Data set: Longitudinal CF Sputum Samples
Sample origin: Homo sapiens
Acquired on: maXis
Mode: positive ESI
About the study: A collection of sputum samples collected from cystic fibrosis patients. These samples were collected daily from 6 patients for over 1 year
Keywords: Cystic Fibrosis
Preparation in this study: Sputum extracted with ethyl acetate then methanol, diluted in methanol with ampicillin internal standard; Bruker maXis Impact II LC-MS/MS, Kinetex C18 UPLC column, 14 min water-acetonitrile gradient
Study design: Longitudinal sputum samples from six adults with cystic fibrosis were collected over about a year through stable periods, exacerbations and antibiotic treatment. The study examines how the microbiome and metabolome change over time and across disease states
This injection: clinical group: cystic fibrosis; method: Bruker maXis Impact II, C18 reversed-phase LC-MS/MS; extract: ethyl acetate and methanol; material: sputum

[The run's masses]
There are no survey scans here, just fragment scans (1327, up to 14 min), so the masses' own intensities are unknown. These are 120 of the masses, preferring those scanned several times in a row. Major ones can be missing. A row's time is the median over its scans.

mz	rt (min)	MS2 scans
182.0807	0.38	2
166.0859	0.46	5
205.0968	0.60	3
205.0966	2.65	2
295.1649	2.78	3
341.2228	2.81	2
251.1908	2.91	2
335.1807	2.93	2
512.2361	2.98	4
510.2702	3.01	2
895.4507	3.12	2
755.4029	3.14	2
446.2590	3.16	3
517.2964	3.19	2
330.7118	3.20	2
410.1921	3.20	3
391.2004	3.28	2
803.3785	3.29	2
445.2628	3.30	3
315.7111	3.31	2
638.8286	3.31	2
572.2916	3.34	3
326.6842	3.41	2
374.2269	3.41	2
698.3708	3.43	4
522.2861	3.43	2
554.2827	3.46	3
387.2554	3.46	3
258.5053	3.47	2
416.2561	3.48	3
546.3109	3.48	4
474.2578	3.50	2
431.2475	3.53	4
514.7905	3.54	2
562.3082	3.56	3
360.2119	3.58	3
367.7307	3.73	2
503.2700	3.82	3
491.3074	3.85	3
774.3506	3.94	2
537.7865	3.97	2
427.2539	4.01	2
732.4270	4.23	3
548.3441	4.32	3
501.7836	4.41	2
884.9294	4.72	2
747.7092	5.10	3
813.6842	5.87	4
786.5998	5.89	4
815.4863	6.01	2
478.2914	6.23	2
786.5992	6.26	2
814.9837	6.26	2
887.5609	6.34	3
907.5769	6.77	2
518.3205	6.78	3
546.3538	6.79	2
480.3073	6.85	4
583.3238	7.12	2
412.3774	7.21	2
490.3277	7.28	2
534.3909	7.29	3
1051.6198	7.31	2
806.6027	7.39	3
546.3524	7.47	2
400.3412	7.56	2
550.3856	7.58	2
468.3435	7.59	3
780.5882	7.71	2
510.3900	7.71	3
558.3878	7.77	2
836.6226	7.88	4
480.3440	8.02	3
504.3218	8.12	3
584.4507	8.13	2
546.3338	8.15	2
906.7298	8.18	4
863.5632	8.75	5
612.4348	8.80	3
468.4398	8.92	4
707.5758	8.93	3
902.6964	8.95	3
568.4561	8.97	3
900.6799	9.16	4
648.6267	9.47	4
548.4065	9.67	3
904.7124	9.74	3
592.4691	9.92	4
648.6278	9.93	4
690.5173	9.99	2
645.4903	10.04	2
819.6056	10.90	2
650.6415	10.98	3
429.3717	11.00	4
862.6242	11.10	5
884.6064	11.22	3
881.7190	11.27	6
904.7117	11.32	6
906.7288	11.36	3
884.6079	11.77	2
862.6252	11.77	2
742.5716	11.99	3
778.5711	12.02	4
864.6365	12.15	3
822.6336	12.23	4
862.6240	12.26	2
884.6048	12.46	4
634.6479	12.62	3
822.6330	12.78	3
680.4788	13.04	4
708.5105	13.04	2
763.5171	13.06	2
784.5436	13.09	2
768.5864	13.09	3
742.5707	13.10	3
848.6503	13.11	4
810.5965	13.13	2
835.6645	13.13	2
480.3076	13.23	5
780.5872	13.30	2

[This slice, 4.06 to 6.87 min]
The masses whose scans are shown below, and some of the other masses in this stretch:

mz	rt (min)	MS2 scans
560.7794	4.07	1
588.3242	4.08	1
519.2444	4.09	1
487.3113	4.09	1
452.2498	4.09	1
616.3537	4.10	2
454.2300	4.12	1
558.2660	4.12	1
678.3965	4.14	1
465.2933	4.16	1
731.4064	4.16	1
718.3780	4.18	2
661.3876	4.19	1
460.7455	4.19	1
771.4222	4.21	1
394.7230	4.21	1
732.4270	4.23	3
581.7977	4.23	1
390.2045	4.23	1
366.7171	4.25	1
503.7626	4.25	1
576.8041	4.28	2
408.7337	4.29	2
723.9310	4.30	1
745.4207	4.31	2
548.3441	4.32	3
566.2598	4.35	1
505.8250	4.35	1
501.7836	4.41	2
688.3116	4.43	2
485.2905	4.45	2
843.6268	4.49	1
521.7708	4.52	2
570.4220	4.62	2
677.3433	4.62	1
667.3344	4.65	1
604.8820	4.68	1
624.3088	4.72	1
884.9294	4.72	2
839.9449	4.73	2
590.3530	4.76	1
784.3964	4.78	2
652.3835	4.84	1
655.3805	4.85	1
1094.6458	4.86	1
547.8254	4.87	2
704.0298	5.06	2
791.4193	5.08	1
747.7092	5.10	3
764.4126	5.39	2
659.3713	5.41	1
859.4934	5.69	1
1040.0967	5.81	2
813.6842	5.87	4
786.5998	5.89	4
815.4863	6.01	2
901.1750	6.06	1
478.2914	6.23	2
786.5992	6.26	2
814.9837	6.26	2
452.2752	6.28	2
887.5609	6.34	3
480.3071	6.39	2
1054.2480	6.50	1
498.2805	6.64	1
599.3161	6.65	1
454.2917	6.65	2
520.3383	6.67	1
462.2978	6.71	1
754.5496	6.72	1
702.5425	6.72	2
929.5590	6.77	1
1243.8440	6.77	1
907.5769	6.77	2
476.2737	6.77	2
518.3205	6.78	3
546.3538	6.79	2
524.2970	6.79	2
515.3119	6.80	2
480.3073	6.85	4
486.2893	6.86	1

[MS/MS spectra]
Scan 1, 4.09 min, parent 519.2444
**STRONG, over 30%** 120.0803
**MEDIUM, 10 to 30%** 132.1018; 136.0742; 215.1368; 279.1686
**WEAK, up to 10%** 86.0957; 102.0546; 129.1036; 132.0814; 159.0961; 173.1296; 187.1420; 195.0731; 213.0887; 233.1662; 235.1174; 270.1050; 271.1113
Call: Best ion formula, uncertain: C25H35N4O8+. This scan alone may not settle the call.
Annotated peaks:
86.0957 = C5H12N+
102.0546 = C4H8NO2+
120.0803 = C8H10N+
132.1018 = C6H14NO2+
136.0742 = C6H8N4+•
271.1113 = C20H15O+
279.1686 = C15H23N2O3+
Structure candidates for C25H36N4O9 [M+H-H2O]+, most likely first:
CCC(C)C(NC(=O)C(CCC(=O)O)NC(=O)C(CCC(=O)O)NC(=O)C(N)Cc1ccccc1)C(=O)O (10%)
none of these (90%)

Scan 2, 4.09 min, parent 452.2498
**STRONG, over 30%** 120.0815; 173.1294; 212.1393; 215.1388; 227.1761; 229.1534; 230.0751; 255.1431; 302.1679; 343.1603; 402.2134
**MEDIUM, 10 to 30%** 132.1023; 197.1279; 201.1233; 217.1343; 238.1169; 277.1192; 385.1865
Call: No confident match or formula.

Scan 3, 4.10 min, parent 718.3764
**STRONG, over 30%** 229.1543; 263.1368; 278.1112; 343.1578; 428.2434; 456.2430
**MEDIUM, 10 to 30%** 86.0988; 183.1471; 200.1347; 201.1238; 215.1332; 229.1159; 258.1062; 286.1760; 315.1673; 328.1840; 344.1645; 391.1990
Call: Likely formula C34H51N7O10 ([M+H]+, ion C34H52N7O10+). This scan alone may not settle the call.
Annotated peaks:
201.1238 = C9H17N2O3+
229.1159 = C8H15N5O3+•
229.1543 = C11H21N2O3+
258.1062 = C8H14N6O4+•
263.1368 = C12H17N5O2+•
456.2430 = C20H34N5O7+

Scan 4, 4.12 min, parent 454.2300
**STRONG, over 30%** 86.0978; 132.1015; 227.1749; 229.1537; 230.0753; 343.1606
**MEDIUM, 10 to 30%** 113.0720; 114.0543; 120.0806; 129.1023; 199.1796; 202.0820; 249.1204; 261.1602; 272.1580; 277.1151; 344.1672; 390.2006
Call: By mass alone: 132.1015 C6H14NO2+, 129.1023 C6H13N2O+, 120.0806 C8H10N+, 114.0543 C5H8NO2+. Possible markers: 120.0806 (phenylalanine immonium).

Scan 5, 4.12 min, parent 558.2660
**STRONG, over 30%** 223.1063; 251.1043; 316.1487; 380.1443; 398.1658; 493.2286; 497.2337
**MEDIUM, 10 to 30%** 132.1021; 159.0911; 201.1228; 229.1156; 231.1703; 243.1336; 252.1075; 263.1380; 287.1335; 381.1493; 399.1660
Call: By mass alone: 159.0911 C10H11N2+, 132.1021 C6H14NO2+. Possible markers: 159.0911 (tryptophan immonium).

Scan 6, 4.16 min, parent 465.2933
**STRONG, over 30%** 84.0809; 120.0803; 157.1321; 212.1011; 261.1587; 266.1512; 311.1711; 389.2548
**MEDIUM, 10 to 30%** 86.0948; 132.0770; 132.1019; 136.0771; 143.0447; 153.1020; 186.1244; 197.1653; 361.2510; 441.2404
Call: By mass alone: 153.1020 C8H13N2O+, 143.0447 C5H7N2O3+, 132.1019 C6H14NO2+, 120.0803 C8H10N+, 84.0809 C5H10N+. Possible markers: 120.0803 (phenylalanine immonium), 84.0809 (lysine or pipecolate immonium).

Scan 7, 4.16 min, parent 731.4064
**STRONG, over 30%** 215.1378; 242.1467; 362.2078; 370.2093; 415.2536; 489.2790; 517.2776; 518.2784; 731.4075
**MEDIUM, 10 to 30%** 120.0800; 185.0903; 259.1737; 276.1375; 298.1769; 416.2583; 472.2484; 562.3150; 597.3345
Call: Best ion formula, uncertain: C35H55N8O9+. This scan alone may not settle the call.
Annotated peaks:
120.0800 = C8H10N+
185.0903 = C6H11N5O2+•
215.1378 = C10H19N2O3+
276.1375 = C19H18NO+
298.1769 = C15H20N7+
472.2484 = C19H34N7O7+
518.2784 = C20H38N8O8+•
597.3345 = C26H45N8O8+ (loss of C9H10O)
731.4075 = C35H55N8O9+ (precursor)

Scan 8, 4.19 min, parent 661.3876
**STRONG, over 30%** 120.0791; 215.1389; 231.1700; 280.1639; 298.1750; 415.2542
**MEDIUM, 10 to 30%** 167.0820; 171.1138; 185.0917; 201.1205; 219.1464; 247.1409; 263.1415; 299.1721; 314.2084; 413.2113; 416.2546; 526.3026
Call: Best ion formula, uncertain: C33H53N6O8+. This scan alone may not settle the call.
Annotated peaks:
167.0820 = C8H11N2O2+
185.0917 = C8H13N2O3+
215.1389 = C10H19N2O3+
231.1700 = C11H23N2O3+
263.1415 = C19H19O+
280.1639 = C14H22N3O3+
298.1750 = C14H24N3O4+
415.2542 = C19H35N4O6+

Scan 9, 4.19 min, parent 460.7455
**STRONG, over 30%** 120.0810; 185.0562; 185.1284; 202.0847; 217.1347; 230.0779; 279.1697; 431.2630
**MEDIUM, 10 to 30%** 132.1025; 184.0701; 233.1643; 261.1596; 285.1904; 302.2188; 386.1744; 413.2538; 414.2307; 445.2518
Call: By mass alone: 120.0810 C8H10N+. Possible markers: 120.0810 (phenylalanine immonium).

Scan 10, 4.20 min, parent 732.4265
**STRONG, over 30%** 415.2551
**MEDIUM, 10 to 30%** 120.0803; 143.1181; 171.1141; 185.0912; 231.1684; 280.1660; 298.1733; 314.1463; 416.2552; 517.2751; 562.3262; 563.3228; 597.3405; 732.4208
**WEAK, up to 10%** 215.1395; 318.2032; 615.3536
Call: Likely formula C36H57N7O9 ([M+H]+, ion C36H58N7O9+).
Annotated peaks:
120.0803 = C8H10N+
143.1181 = C7H15N2O+
185.0912 = C8H13N2O3+
280.1660 = C16H24O4+•
318.2032 = C15H24N7O+
517.2751 = C25H37N6O6+
562.3262 = C33H44N3O5+
732.4208 = C36H58N7O9+ (precursor)

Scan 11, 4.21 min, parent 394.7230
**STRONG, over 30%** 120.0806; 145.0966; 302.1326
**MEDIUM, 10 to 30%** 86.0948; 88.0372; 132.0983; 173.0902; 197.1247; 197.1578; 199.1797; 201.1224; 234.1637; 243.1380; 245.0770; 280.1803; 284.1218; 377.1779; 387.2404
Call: By mass alone: 145.0966 C6H13N2O2+, 120.0806 C8H10N+. Possible markers: 120.0806 (phenylalanine immonium).

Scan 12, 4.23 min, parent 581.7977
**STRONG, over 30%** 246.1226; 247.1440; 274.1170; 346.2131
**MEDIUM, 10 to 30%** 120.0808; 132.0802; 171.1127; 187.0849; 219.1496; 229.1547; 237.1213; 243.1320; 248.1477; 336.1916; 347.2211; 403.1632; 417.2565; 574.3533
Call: By mass alone: 171.1127 C8H15N2O2+, 132.0802 C9H10N+, 120.0808 C8H10N+. Possible markers: 120.0808 (phenylalanine immonium).

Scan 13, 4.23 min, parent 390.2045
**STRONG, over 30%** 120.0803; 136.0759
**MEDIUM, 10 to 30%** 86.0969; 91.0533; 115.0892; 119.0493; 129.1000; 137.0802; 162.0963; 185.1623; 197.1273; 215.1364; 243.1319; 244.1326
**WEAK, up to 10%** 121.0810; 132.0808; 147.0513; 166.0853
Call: By mass alone: 136.0759 C8H10NO+, 132.0808 C9H10N+, 120.0803 C8H10N+, 91.0533 C7H7+. Possible markers: 136.0759 (tyrosine immonium), 120.0803 (phenylalanine immonium), 91.0533 (benzyl or tropylium).

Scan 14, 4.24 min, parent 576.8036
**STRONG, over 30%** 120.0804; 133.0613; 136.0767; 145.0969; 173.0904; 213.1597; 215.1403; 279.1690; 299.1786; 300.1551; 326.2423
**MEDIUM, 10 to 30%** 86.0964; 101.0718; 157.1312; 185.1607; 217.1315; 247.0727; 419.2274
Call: By mass alone: 145.0969 C6H13N2O2+, 120.0804 C8H10N+, 86.0964 C5H12N+. Possible markers: 120.0804 (phenylalanine immonium), 86.0964 (leucine or isoleucine immonium).

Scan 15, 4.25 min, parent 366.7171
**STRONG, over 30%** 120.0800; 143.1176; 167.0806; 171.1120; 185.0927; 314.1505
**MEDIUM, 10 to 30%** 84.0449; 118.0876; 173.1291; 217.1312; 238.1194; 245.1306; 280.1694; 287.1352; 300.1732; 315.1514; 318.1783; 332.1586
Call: By mass alone: 143.1176 C7H15N2O+, 120.0800 C8H10N+. Possible markers: 120.0800 (phenylalanine immonium).

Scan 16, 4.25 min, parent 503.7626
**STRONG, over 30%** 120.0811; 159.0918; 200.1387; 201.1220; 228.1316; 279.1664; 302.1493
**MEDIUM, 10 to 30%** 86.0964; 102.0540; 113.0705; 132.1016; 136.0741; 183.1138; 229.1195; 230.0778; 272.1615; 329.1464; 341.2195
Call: By mass alone: 159.0918 C10H11N2+, 132.1016 C6H14NO2+, 113.0705 C5H9N2O+, 102.0540 C4H8NO2+, 86.0964 C5H12N+. Possible markers: 159.0918 (tryptophan immonium), 86.0964 (leucine or isoleucine immonium).

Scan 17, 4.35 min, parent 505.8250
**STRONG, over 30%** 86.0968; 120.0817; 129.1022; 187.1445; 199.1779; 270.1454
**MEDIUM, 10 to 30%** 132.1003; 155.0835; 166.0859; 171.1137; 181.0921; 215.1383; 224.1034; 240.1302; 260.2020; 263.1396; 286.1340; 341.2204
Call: By mass alone: 129.1022 C6H13N2O+, 86.0968 C5H12N+. Possible markers: 86.0968 (leucine or isoleucine immonium).

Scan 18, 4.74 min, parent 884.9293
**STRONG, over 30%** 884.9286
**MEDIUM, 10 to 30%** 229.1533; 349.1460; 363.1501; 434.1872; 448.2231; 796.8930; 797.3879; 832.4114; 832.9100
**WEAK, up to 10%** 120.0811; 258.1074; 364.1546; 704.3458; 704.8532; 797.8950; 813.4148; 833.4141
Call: By mass alone: 120.0811 C8H10N+. Possible markers: 120.0811 (phenylalanine immonium).

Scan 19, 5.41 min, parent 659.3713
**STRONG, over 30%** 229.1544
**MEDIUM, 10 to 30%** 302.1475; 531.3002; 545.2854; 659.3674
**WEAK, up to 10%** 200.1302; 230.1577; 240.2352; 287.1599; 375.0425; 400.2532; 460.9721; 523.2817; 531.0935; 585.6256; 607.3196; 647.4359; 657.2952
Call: Unknown.

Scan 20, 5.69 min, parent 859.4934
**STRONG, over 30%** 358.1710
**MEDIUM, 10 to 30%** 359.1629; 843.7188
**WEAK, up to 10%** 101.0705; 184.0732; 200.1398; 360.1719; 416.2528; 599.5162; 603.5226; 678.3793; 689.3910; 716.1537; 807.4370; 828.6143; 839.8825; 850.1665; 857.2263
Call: By mass alone: 101.0705 C4H9N2O+.

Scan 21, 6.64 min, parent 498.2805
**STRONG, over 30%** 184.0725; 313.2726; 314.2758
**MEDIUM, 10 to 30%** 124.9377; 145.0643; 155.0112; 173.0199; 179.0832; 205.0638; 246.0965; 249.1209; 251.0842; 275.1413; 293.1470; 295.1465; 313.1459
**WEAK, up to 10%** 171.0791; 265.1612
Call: A weak lead: LPS 16:0, C22H44NO9P, [M+H]+.
Annotated peaks:
145.0643 = C10H9O+
171.0791 = C12H11O+
173.0199 = C3H10O6P+
179.0832 = C7H16O3P+
184.0725 = C5H15NO4P+
205.0638 = C15H9O+
246.0965 = C10H16NO6+
313.2726 = C19H37O3+ (loss of C3H8NO6P)

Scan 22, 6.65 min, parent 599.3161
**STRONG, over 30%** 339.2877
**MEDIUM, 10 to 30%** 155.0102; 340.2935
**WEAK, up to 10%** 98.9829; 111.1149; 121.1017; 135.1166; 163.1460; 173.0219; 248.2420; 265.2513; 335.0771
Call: A weak lead: LPI 18:1, C27H51O12P, [M+H]+. This scan alone may not settle the call.
Annotated peaks:
121.1017 = C9H13+
135.1166 = C10H15+
155.0102 = C3H8O5P+
265.2513 = C18H33O+
339.2877 = C21H39O3+

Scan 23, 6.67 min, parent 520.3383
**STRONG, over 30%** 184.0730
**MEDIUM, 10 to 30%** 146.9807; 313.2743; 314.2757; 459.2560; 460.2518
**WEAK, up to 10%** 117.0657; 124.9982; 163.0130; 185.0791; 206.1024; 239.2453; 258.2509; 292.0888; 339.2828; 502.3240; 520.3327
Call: Likely the lipid LPC 18:2 (C26H50NO7P, [M+H]+).
Annotated peaks:
184.0730 = C5H15NO4P+
520.3327 = C26H51NO7P+ (precursor)

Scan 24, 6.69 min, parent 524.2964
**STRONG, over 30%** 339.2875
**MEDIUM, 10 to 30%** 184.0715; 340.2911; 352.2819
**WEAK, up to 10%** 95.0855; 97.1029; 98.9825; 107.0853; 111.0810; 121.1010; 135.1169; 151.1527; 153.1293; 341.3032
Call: The ion is C24H47NO9P+. Likely class: Glycerophospholipids. This scan alone may not settle the call.
Annotated peaks:
95.0855 = C7H11+
107.0853 = C8H11+
111.0810 = C7H11O+
121.1010 = C9H13+
135.1169 = C10H15+
339.2875 = C21H39O3+ (loss of C3H8NO6P)
341.3032 = C21H41O3+ (loss of C3H6NO6P)

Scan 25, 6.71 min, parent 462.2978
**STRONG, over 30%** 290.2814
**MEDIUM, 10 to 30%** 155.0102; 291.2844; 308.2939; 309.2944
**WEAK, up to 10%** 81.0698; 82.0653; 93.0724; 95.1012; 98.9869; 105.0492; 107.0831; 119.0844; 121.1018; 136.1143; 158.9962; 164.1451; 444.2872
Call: The ion is C23H45NO6P+. This scan alone may not settle the call.

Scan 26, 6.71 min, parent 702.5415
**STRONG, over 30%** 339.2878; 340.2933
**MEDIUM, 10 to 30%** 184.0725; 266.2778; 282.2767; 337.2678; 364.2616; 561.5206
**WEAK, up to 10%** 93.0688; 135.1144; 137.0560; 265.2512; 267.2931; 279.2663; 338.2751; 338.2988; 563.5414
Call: The ion is C39H77NO7P+. Likely class: Glycerophospholipids. This scan alone may not settle the call.
Annotated peaks:
93.0688 = C7H9+
184.0725 = C5H15NO4P+
265.2512 = C18H33O+
339.2878 = C21H39O3+
561.5206 = C37H69O3+ (loss of C2H8NO4P)

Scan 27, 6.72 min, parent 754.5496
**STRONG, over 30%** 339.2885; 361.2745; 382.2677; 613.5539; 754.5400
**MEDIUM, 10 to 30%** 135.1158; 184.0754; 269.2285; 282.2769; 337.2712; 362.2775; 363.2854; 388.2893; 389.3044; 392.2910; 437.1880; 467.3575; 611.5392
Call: By mass alone: 135.1158 C10H15+.

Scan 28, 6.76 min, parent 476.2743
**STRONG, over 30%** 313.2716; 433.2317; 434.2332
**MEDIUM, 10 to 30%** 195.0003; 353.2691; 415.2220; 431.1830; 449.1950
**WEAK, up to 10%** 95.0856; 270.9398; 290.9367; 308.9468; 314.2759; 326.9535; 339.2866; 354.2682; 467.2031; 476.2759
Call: A weak lead: LPE 16:0, C21H44NO7P, [M+Na]+.
Annotated peaks:
95.0856 = C7H11+
313.2716 = C19H37O3+ (loss of C2H7NNaO4P)
339.2866 = C19H40NaO3+ (loss of C2H4NO4P)
415.2220 = C19H37NaO6P+ (loss of C2H7NO)
433.2317 = C19H39NaO7P+ (loss of C2H5N)
476.2759 = C21H44NNaO7P+ (precursor)

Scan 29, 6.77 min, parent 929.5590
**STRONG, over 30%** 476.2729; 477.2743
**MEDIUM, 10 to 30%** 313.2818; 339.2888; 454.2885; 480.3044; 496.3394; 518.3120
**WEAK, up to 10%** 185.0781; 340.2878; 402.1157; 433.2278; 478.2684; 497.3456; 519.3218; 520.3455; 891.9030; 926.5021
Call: Elutes with scan 28, and together they fit one molecule, C21H44NO7P, as [M+Na]+ there and [2M+Na]+ here. A weak lead: LPE 16:0, C21H44NO7P, [2M+Na]+. Another ion of the same compound would help confirm this.
Annotated peaks:
185.0781 = C7H14NaO4+
476.2729 = C21H44NNaO7P+
480.3044 = C21H48NNaO7P+
518.3120 = C24H51NNaO5P2+

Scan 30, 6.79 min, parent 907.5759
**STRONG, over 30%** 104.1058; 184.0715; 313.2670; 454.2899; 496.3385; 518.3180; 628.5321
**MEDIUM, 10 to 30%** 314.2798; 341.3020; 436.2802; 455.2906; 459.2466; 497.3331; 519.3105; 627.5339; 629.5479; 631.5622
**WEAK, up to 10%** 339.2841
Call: Comes out with scan 28, and the two masses fit one molecule, C21H44NO7P, as [M+Na]+ there and [2M+H]+ here. So this ion is probably C42H89N2O14P2+.
Annotated peaks:
104.1058 = C5H14NO+
436.2802 = C21H43NO6P+
496.3385 = C24H51NO7P+
629.5479 = C41H73O4+

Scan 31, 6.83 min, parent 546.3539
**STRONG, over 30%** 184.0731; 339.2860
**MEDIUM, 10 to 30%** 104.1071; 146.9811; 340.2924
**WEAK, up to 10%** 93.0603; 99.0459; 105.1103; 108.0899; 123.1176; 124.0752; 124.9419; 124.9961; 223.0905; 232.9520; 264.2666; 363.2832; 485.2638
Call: Likely formula C28H52NO7P ([M+H]+, ion C28H53NO7P+). Likely class: Glycerophospholipids.
Annotated peaks:
104.1071 = C5H14NO+
124.0752 = C7H10NO+
184.0731 = C5H15NO4P+

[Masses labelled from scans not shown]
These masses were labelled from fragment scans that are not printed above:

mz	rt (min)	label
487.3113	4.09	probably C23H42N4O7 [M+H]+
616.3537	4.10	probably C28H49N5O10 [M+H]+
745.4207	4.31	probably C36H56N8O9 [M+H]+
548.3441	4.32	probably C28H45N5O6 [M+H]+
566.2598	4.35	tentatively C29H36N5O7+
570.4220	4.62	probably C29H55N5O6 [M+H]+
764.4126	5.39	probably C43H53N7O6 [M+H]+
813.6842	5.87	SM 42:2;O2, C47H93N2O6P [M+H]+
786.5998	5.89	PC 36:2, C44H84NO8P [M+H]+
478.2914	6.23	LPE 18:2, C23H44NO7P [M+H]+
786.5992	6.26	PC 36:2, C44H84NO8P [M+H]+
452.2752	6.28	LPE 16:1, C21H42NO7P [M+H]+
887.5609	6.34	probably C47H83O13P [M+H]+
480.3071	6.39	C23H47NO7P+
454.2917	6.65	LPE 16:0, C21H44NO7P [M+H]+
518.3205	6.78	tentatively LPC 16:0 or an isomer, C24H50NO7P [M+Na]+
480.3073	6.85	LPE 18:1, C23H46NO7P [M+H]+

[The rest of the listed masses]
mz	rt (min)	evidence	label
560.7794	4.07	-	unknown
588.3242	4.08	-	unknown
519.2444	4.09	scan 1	tentatively C25H35N4O8+
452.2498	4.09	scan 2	unknown
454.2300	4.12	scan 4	unknown
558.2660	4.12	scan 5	unknown
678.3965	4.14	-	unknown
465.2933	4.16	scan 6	unknown
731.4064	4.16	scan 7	tentatively C35H55N8O9+
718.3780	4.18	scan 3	probably C34H51N7O10 [M+H]+
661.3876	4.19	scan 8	tentatively C33H53N6O8+
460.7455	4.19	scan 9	unknown
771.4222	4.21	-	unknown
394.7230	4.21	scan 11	unknown
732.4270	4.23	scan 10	probably C36H57N7O9 [M+H]+
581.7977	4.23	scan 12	unknown
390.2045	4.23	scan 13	unknown
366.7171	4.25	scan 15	unknown
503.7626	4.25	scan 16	unknown
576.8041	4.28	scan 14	unknown
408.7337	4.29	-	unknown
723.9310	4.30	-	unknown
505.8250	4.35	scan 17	unknown
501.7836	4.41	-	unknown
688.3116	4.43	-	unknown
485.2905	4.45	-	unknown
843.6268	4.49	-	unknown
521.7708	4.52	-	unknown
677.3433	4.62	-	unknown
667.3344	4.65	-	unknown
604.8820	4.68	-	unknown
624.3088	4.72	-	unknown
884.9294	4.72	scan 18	unknown
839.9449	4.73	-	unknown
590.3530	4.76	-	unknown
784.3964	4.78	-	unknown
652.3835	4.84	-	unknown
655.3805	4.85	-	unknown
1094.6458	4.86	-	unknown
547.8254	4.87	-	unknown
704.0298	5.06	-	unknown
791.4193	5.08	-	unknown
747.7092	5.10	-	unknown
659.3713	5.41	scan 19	unknown
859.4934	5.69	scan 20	unknown
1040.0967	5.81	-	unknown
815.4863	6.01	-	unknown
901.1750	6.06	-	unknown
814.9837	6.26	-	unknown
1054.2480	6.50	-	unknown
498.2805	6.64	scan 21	tentatively LPS 16:0, C22H44NO9P [M+H]+
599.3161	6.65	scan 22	tentatively LPI 18:1, C27H51O12P [M+H]+
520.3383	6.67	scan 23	likely LPC 18:2, C26H50NO7P [M+H]+
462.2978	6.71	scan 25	probably C23H45NO6P+
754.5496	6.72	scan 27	unknown
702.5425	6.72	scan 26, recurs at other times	probably C39H77NO7P+ (perhaps background, or a peak's tail)
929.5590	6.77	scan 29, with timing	probably [2M+Na]+ of the molecule that gives 476.2737 (tentatively LPE 16:0)
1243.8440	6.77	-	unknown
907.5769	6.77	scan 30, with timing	probably [2M+H]+ of the molecule that gives 476.2737 (tentatively LPE 16:0)
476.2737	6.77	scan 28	tentatively LPE 16:0, C21H44NO7P [M+Na]+
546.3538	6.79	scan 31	probably C28H52NO7P [M+H]+
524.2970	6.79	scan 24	probably C24H47NO9P+
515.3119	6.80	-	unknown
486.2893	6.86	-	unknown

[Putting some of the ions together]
- At 6.77 min, 3 masses probably come from one molecule, tentatively LPE 16:0 (C21H44NO7P): 476.2737 [M+Na]+, 907.5769 [2M+H]+ and 929.5590 [2M+Na]+.